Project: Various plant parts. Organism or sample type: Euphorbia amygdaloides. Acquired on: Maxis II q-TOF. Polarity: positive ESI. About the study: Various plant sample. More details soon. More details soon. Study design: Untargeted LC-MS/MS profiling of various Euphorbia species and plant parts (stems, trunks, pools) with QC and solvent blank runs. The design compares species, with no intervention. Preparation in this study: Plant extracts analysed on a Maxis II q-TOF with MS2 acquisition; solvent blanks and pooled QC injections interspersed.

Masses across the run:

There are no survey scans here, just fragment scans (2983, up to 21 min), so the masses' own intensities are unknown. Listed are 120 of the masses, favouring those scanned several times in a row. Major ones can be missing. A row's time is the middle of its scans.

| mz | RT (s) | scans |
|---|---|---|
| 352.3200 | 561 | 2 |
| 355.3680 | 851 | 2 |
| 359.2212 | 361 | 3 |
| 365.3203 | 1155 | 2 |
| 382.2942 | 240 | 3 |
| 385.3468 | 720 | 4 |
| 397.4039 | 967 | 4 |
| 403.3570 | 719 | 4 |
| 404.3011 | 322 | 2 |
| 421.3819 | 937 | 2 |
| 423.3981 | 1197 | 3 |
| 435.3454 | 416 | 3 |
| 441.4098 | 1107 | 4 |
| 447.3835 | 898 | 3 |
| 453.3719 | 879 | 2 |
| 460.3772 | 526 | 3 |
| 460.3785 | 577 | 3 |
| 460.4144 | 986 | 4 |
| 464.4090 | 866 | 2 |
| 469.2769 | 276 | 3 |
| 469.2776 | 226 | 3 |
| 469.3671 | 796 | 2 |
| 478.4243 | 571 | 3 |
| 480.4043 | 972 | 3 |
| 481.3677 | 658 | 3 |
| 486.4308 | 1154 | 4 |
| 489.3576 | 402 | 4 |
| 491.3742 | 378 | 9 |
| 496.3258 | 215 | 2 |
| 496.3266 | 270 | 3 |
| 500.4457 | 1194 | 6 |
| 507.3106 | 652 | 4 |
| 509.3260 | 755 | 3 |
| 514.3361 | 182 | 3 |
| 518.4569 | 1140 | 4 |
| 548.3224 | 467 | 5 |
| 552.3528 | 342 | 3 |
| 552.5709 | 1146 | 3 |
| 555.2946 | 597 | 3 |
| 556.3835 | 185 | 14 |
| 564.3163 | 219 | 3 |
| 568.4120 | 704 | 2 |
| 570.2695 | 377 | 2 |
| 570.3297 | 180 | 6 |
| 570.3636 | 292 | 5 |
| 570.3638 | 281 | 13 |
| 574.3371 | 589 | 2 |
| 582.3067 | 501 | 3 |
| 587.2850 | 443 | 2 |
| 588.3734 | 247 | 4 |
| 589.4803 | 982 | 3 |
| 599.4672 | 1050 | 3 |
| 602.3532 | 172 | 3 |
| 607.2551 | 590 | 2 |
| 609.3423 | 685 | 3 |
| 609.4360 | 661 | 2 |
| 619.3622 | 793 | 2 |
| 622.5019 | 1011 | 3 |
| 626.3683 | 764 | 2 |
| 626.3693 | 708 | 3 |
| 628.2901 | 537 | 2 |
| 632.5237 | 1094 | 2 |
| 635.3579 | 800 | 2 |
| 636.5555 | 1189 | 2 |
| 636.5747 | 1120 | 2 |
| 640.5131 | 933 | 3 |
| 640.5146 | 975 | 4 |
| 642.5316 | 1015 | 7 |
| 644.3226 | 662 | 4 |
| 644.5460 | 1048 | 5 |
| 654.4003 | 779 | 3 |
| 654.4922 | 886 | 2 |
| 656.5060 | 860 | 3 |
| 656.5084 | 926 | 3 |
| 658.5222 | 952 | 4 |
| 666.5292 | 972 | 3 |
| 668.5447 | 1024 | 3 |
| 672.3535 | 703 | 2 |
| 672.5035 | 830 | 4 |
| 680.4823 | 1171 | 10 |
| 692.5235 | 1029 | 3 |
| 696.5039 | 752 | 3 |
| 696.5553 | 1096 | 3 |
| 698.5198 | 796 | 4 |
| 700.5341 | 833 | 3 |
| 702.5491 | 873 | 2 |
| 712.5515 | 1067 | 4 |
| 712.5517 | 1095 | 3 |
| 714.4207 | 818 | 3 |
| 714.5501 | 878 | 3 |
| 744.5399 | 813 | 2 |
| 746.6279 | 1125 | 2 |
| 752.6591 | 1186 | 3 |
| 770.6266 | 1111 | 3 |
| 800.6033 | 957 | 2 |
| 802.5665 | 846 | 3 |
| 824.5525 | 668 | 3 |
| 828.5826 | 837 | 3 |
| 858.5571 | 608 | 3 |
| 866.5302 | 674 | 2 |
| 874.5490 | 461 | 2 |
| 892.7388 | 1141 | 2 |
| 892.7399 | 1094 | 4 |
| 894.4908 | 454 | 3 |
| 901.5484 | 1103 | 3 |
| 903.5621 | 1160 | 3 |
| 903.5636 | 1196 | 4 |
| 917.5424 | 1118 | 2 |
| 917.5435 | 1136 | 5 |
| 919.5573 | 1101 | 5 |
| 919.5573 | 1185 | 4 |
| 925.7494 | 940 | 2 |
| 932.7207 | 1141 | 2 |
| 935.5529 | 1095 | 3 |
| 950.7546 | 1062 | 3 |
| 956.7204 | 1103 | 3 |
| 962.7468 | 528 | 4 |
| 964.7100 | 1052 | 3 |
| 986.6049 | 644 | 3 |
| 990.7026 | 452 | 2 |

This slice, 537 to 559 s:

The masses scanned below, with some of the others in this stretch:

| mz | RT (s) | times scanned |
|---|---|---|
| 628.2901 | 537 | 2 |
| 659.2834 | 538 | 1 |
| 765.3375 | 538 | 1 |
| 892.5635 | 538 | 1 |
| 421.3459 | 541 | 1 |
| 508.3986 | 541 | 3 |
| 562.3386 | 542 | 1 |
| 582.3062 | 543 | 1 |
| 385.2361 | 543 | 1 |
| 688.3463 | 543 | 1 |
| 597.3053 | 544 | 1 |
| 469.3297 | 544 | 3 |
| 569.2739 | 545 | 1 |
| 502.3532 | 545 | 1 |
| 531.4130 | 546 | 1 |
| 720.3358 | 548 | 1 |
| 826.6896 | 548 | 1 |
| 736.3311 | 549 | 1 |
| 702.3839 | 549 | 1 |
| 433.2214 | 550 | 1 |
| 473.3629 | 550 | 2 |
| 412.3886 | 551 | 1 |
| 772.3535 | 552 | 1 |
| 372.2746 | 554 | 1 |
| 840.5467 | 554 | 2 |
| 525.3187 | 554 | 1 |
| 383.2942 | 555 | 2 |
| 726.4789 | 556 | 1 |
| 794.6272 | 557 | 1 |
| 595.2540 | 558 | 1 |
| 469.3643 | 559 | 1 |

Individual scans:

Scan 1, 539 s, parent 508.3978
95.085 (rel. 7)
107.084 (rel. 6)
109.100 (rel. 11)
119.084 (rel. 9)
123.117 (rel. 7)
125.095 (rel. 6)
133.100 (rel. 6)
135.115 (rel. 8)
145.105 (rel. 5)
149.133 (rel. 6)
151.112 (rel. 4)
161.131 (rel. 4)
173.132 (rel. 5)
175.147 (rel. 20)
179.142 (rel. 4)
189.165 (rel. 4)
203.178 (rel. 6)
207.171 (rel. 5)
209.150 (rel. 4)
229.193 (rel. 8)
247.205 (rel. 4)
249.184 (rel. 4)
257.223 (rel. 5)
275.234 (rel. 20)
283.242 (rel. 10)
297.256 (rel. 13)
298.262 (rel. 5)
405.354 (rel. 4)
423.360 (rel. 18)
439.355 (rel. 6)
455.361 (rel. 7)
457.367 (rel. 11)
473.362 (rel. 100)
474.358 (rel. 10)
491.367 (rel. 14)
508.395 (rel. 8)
Ion C30H54NO5+, likely [M+NH4]+ of C30H50O5; structure open. Confidence 0.92.
Peak assignments: m/z 95.085 C7H11+; m/z 109.100 C8H13+; m/z 119.084 C9H11+; m/z 123.117 C9H15+; m/z 125.095 C8H13O+; m/z 135.115 C10H15+; m/z 151.112 C10H15O+; m/z 173.132 C13H17+; m/z 175.147 C13H19+; m/z 179.142 C12H19O+; m/z 203.178 C15H23+; m/z 229.193 C17H25+; m/z 275.234 C19H31O+; m/z 473.362 C30H49O4+; m/z 508.395 C30H54NO5+ precursor

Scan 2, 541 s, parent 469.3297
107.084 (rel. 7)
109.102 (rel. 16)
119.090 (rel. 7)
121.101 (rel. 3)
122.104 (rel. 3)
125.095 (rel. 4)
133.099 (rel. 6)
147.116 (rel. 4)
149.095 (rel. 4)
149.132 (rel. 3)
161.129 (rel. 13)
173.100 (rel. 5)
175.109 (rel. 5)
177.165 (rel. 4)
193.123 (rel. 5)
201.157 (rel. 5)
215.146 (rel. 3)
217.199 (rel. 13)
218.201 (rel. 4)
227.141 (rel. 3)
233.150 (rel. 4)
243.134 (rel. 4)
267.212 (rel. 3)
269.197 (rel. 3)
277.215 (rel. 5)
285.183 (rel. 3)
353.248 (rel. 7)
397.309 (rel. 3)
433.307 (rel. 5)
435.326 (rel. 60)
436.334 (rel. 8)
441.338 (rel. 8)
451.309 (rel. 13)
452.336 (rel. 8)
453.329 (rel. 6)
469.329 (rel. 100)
Ion formula probably C30H45O4+.

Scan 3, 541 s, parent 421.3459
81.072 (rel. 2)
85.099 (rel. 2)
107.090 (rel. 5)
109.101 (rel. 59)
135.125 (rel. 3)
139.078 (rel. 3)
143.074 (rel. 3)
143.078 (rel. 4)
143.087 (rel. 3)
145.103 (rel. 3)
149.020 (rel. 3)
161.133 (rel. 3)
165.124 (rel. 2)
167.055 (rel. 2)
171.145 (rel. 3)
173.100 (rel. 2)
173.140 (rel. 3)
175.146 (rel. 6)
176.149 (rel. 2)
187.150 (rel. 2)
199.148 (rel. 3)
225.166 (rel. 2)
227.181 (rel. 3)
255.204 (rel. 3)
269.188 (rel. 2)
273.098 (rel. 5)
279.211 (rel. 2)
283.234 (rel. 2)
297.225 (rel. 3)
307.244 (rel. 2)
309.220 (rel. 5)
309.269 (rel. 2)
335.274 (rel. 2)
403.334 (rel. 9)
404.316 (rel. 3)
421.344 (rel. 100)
Ion formula probably C30H45O+. Confidence 0.86.
Peak assignments: m/z 109.101 C8H13+; m/z 199.148 C15H19+; m/z 309.220 C22H29O+; m/z 403.334 C30H43+; m/z 421.344 C30H45O+ precursor

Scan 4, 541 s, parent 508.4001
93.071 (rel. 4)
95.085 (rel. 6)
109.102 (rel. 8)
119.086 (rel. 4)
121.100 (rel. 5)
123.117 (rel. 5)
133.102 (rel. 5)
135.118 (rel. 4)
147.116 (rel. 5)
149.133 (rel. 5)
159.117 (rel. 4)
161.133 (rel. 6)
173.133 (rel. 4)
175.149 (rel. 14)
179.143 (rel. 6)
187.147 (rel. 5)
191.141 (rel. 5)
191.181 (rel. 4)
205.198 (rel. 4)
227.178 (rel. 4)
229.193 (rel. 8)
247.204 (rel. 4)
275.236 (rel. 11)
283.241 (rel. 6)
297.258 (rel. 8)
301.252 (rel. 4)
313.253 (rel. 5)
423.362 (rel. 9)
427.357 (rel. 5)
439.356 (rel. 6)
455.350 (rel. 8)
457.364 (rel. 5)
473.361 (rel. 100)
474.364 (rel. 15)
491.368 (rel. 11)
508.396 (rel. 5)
Ion C30H54NO5+, likely [M+NH4]+ of C30H50O5; structure open. Confidence 0.95.
Peak assignments: m/z 95.085 C7H11+; m/z 123.117 C9H15+; m/z 147.116 C11H15+; m/z 179.143 C12H19O+; m/z 187.147 C14H19+; m/z 191.141 C13H19O+; m/z 229.193 C17H25+; m/z 275.236 C19H31O+; m/z 427.357 C29H47O2+; m/z 455.350 C30H47O3+; m/z 473.361 C30H49O4+; m/z 508.396 C30H54NO5+ precursor

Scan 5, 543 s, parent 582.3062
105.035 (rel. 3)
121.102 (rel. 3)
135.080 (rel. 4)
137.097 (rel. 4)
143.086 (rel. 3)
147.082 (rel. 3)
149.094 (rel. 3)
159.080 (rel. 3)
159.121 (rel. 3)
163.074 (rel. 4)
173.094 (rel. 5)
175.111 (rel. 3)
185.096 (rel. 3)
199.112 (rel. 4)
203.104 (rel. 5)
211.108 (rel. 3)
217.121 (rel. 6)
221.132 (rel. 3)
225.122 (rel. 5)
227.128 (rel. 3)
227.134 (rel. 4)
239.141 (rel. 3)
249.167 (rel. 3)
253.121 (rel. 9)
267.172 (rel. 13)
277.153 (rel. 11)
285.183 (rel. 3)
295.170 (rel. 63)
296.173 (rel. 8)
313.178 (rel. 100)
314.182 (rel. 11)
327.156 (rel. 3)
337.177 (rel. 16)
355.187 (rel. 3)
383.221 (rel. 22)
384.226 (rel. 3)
Ion formula probably C33H44NO8+. Confidence 0.57.
Peak assignments: m/z 135.080 C9H11O+; m/z 163.074 C10H11O2+; m/z 173.094 C12H13O+; m/z 217.121 C14H17O2+; m/z 253.121 C17H17O2+; m/z 267.172 C19H23O+; m/z 313.178 C20H25O3+; m/z 337.177 C22H25O3+; m/z 383.221 C24H31O4+

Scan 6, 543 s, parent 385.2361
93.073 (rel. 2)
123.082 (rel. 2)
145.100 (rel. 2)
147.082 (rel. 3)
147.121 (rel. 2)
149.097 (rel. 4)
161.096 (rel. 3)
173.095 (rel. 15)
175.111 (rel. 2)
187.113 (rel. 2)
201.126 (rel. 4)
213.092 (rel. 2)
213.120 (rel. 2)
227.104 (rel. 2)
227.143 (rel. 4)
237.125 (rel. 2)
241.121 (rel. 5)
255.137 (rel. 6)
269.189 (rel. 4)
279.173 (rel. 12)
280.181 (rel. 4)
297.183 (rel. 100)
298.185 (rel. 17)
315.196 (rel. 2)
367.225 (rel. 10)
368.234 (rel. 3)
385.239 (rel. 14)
Composition C24H33O4+; not identified further. Confidence 1.00. Likely class: Prenol lipids.
Peak assignments: m/z 173.095 C12H13O+; m/z 241.121 C16H17O2+; m/z 255.137 C17H19O2+; m/z 269.189 C19H25O+; m/z 279.173 C20H23O+; m/z 297.183 C20H25O2+; m/z 367.225 C24H31O3+; m/z 385.239 C24H33O4+ precursor

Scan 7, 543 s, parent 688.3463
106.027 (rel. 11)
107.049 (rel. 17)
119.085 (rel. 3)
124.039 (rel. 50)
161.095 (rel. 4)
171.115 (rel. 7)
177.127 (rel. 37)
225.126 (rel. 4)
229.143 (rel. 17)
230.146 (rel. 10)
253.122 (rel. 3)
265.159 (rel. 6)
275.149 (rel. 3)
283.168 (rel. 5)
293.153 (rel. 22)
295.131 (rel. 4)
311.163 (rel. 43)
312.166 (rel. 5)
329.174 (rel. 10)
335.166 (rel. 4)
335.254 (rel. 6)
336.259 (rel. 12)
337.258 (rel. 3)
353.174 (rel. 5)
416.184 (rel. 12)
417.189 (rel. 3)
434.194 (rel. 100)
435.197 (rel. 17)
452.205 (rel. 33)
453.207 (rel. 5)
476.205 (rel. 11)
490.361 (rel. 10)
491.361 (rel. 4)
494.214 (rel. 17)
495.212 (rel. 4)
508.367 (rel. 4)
Ion formula probably C40H50NO9+. This scan alone may not settle the call. Confidence 0.78.
Peak assignments: m/z 107.049 C7H7O+; m/z 161.095 C11H13O+; m/z 171.115 C13H15+; m/z 177.127 C12H17O+; m/z 229.143 C12H21O4+; m/z 283.168 C19H23O2+; m/z 293.153 C20H21O2+; m/z 295.131 C19H19O3+; m/z 311.163 C20H23O3+; m/z 329.174 C20H25O4+; m/z 353.174 C22H25O4+; m/z 416.184 C26H26NO4+; m/z 434.194 C26H28NO5+; m/z 452.205 C26H30NO6+; m/z 476.205 C28H30NO6+; m/z 494.214 C28H32NO7+

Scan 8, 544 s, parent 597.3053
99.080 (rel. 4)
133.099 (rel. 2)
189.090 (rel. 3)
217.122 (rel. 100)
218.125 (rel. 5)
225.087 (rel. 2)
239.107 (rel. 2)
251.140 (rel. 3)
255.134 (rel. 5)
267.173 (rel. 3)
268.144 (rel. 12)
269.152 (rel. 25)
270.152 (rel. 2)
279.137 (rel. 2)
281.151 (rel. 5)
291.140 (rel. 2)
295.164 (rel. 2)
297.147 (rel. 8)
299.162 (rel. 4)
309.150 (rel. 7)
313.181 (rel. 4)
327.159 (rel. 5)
Ion formula probably C34H45O9+. This scan alone may not settle the call.

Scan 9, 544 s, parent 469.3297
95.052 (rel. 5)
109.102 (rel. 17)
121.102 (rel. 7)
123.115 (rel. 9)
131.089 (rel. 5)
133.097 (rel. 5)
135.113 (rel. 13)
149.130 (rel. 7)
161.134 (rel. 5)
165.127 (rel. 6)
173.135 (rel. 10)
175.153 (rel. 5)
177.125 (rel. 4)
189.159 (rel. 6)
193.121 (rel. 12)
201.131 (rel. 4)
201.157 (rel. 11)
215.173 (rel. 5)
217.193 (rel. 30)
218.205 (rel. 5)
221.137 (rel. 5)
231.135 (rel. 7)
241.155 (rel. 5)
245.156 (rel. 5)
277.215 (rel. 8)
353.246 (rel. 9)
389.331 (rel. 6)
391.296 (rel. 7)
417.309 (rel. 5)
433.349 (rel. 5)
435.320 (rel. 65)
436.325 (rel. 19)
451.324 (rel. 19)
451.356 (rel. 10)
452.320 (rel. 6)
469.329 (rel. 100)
Ion formula probably C30H45O4+.

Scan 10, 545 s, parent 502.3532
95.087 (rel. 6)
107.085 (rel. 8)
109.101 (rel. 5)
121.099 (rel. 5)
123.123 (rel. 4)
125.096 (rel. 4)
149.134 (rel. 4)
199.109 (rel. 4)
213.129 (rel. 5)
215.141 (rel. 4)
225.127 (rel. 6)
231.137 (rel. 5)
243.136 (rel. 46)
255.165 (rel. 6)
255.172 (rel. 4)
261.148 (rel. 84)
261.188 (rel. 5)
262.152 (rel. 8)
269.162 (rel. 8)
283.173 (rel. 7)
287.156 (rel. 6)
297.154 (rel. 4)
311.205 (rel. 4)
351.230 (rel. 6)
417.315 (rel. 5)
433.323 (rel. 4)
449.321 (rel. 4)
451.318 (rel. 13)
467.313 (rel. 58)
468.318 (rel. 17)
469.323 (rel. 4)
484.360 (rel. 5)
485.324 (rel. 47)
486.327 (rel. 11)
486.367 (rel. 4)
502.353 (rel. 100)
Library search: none. Formula: undetermined. Losses from the precursor: NH3 to 485.324, H2O + NH3 to 467.313. By mass alone: 109.101 C8H13+, 107.085 C8H11+.

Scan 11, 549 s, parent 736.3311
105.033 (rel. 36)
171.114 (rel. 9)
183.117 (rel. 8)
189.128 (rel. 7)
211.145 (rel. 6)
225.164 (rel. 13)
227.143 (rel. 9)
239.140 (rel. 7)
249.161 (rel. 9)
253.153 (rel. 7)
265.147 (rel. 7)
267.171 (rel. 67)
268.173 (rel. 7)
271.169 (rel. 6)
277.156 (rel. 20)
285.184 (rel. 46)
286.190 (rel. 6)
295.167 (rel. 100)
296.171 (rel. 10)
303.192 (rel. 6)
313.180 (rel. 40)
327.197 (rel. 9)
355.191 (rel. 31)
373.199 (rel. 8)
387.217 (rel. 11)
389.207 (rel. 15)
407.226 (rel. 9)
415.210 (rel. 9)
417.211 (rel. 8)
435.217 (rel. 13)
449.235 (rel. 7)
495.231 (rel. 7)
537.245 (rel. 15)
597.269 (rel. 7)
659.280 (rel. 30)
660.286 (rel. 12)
Composition C40H50NO12+; not identified further. Confidence 0.99.
Peak assignments: m/z 105.033 C7H5O+; m/z 183.117 C14H15+; m/z 271.169 C18H23O2+; m/z 285.184 C19H25O2+; m/z 295.167 C20H23O2+; m/z 303.192 C19H27O3+; m/z 313.180 C23H23N+•; m/z 355.191 C25H25NO+•; m/z 373.199 C22H29O5+; m/z 387.217 C26H29NO2+•; m/z 389.207 C26H29O3+; m/z 407.226 C19H35O9+; m/z 415.210 C24H31O6+; m/z 435.217 C30H29NO2+•; m/z 449.235 C21H37O10+; m/z 537.245 C31H37O8+; m/z 659.280 C38H43O10+

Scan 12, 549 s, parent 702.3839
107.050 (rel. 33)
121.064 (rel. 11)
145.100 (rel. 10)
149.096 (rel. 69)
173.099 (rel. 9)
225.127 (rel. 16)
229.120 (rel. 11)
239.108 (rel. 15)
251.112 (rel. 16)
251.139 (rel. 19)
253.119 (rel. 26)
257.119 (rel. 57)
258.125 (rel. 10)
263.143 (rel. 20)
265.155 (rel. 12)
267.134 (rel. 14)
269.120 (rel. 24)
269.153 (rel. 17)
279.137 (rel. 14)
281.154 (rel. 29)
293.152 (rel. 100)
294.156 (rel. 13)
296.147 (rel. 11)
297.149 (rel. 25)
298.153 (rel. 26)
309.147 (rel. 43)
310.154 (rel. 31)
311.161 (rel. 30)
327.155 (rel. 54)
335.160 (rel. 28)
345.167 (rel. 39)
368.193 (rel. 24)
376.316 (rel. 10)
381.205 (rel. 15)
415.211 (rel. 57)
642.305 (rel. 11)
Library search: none. Formula: undetermined. By mass alone: 149.096 C10H13O+, 145.100 C11H13+.

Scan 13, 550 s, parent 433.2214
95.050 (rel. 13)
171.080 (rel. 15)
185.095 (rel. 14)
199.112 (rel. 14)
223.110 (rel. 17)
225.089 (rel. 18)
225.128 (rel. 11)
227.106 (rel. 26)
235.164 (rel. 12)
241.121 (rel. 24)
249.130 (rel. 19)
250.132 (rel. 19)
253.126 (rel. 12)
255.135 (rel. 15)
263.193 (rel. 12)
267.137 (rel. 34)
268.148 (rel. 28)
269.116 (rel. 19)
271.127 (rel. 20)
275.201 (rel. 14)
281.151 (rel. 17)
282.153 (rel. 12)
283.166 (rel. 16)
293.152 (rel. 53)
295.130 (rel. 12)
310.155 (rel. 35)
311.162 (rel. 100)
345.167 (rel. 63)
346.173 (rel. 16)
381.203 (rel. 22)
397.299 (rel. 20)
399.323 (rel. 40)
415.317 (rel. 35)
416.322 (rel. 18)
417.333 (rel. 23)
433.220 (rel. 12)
Ion formula probably C24H33O7+.

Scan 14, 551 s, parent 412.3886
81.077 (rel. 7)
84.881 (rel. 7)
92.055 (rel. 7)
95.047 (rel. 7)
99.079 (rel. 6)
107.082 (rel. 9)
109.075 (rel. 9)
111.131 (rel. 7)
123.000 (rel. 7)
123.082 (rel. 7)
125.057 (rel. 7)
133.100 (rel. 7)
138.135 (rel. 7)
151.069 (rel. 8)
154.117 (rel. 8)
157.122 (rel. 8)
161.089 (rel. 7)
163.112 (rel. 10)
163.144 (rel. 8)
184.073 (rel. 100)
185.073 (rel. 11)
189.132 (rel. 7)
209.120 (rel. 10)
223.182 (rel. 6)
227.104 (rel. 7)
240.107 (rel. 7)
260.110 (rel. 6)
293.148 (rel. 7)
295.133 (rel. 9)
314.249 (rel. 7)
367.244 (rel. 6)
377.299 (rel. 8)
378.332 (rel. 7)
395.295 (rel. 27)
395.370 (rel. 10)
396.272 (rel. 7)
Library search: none. Formula: undetermined. By mass alone: 157.122 C9H17O2+, 109.075 C6H9N2+.

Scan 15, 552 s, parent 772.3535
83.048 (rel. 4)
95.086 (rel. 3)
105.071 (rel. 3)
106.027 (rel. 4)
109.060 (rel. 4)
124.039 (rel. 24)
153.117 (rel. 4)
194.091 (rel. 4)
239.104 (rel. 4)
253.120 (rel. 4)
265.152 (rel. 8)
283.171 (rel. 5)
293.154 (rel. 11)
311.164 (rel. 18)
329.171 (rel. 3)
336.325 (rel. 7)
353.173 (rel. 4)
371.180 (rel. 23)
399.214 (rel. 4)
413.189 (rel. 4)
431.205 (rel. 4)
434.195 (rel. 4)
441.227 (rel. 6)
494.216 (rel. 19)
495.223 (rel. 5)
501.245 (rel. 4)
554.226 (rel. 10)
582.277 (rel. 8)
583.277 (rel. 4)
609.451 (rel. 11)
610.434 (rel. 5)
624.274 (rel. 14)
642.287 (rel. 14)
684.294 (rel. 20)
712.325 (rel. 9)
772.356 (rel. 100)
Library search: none. Formula: undetermined. By mass alone: 124.039 C6H6NO2+.

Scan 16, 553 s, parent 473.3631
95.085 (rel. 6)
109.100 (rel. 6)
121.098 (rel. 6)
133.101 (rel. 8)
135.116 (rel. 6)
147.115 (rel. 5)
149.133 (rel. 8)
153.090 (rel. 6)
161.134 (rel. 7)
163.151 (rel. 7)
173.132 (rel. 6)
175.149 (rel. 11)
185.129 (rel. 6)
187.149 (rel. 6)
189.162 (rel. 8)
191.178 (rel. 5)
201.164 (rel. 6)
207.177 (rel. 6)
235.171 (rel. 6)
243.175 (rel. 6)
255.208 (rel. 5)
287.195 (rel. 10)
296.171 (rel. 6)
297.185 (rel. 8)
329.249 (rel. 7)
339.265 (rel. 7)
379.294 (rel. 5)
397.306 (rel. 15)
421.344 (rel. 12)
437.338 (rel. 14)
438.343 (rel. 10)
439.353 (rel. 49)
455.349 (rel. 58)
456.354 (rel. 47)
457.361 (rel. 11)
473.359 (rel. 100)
Ion formula probably C30H49O4+. This scan alone may not settle the call.

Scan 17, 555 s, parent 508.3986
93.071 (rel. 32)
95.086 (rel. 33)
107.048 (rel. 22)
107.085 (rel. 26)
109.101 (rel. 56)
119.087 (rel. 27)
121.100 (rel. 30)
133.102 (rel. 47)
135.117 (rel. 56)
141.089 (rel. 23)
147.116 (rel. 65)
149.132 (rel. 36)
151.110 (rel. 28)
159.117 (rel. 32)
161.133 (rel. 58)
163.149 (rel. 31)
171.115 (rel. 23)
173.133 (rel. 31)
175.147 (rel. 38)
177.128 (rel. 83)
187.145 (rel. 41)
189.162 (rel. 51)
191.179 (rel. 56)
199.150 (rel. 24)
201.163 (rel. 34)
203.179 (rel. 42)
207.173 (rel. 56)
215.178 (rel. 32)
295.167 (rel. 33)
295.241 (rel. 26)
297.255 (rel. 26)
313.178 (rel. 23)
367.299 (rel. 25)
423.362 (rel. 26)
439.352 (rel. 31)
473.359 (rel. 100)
Composition C30H54NO5+; not identified further. This scan alone may not settle the call.

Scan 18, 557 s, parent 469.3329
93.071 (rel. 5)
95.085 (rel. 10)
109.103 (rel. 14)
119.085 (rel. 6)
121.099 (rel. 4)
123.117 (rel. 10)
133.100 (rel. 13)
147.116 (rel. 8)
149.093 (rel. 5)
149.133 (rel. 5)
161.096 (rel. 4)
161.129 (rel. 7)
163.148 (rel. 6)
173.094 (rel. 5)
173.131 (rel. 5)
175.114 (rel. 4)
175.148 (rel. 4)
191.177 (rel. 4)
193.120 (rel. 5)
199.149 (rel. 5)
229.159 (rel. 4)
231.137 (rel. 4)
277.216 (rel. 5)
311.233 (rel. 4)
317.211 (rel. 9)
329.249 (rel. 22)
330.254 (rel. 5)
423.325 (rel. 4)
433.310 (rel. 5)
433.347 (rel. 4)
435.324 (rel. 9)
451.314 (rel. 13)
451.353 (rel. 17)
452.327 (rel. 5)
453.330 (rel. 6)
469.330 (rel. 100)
Ion formula probably C30H45O4+. This scan alone may not settle the call.

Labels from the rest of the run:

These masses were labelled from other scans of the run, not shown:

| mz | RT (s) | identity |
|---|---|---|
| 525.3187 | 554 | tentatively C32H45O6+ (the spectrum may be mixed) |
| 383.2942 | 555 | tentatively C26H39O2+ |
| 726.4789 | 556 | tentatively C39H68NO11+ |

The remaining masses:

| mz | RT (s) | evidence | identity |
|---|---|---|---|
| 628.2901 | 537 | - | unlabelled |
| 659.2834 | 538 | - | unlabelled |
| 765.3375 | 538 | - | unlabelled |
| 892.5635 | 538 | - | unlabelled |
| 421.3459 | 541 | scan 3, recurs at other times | tentatively C30H45O+ (perhaps background, or a peak's tail) |
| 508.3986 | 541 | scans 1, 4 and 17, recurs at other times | probably C30H50O5 [M+NH4]+ (perhaps background, or a peak's tail) |
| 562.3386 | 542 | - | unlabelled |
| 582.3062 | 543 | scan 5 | tentatively C33H44NO8+ |
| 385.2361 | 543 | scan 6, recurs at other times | C24H33O4+ (perhaps background, or a peak's tail) |
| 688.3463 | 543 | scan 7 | tentatively C40H50NO9+ |
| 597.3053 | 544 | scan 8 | tentatively C34H45O9+ |
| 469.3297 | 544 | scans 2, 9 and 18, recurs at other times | tentatively C30H45O4+ (perhaps background, or a peak's tail) |
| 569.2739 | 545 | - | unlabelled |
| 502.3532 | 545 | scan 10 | unlabelled |
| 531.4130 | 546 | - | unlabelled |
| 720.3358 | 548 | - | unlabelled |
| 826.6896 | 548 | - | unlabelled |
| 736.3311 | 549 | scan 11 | C40H50NO12+ |
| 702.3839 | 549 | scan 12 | unlabelled |
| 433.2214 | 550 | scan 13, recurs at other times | tentatively C24H33O7+ (perhaps background, or a peak's tail) |
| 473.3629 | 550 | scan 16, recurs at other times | tentatively C30H49O4+ (perhaps background, or a peak's tail) |
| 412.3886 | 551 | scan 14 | unlabelled |
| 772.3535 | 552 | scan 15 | unlabelled |
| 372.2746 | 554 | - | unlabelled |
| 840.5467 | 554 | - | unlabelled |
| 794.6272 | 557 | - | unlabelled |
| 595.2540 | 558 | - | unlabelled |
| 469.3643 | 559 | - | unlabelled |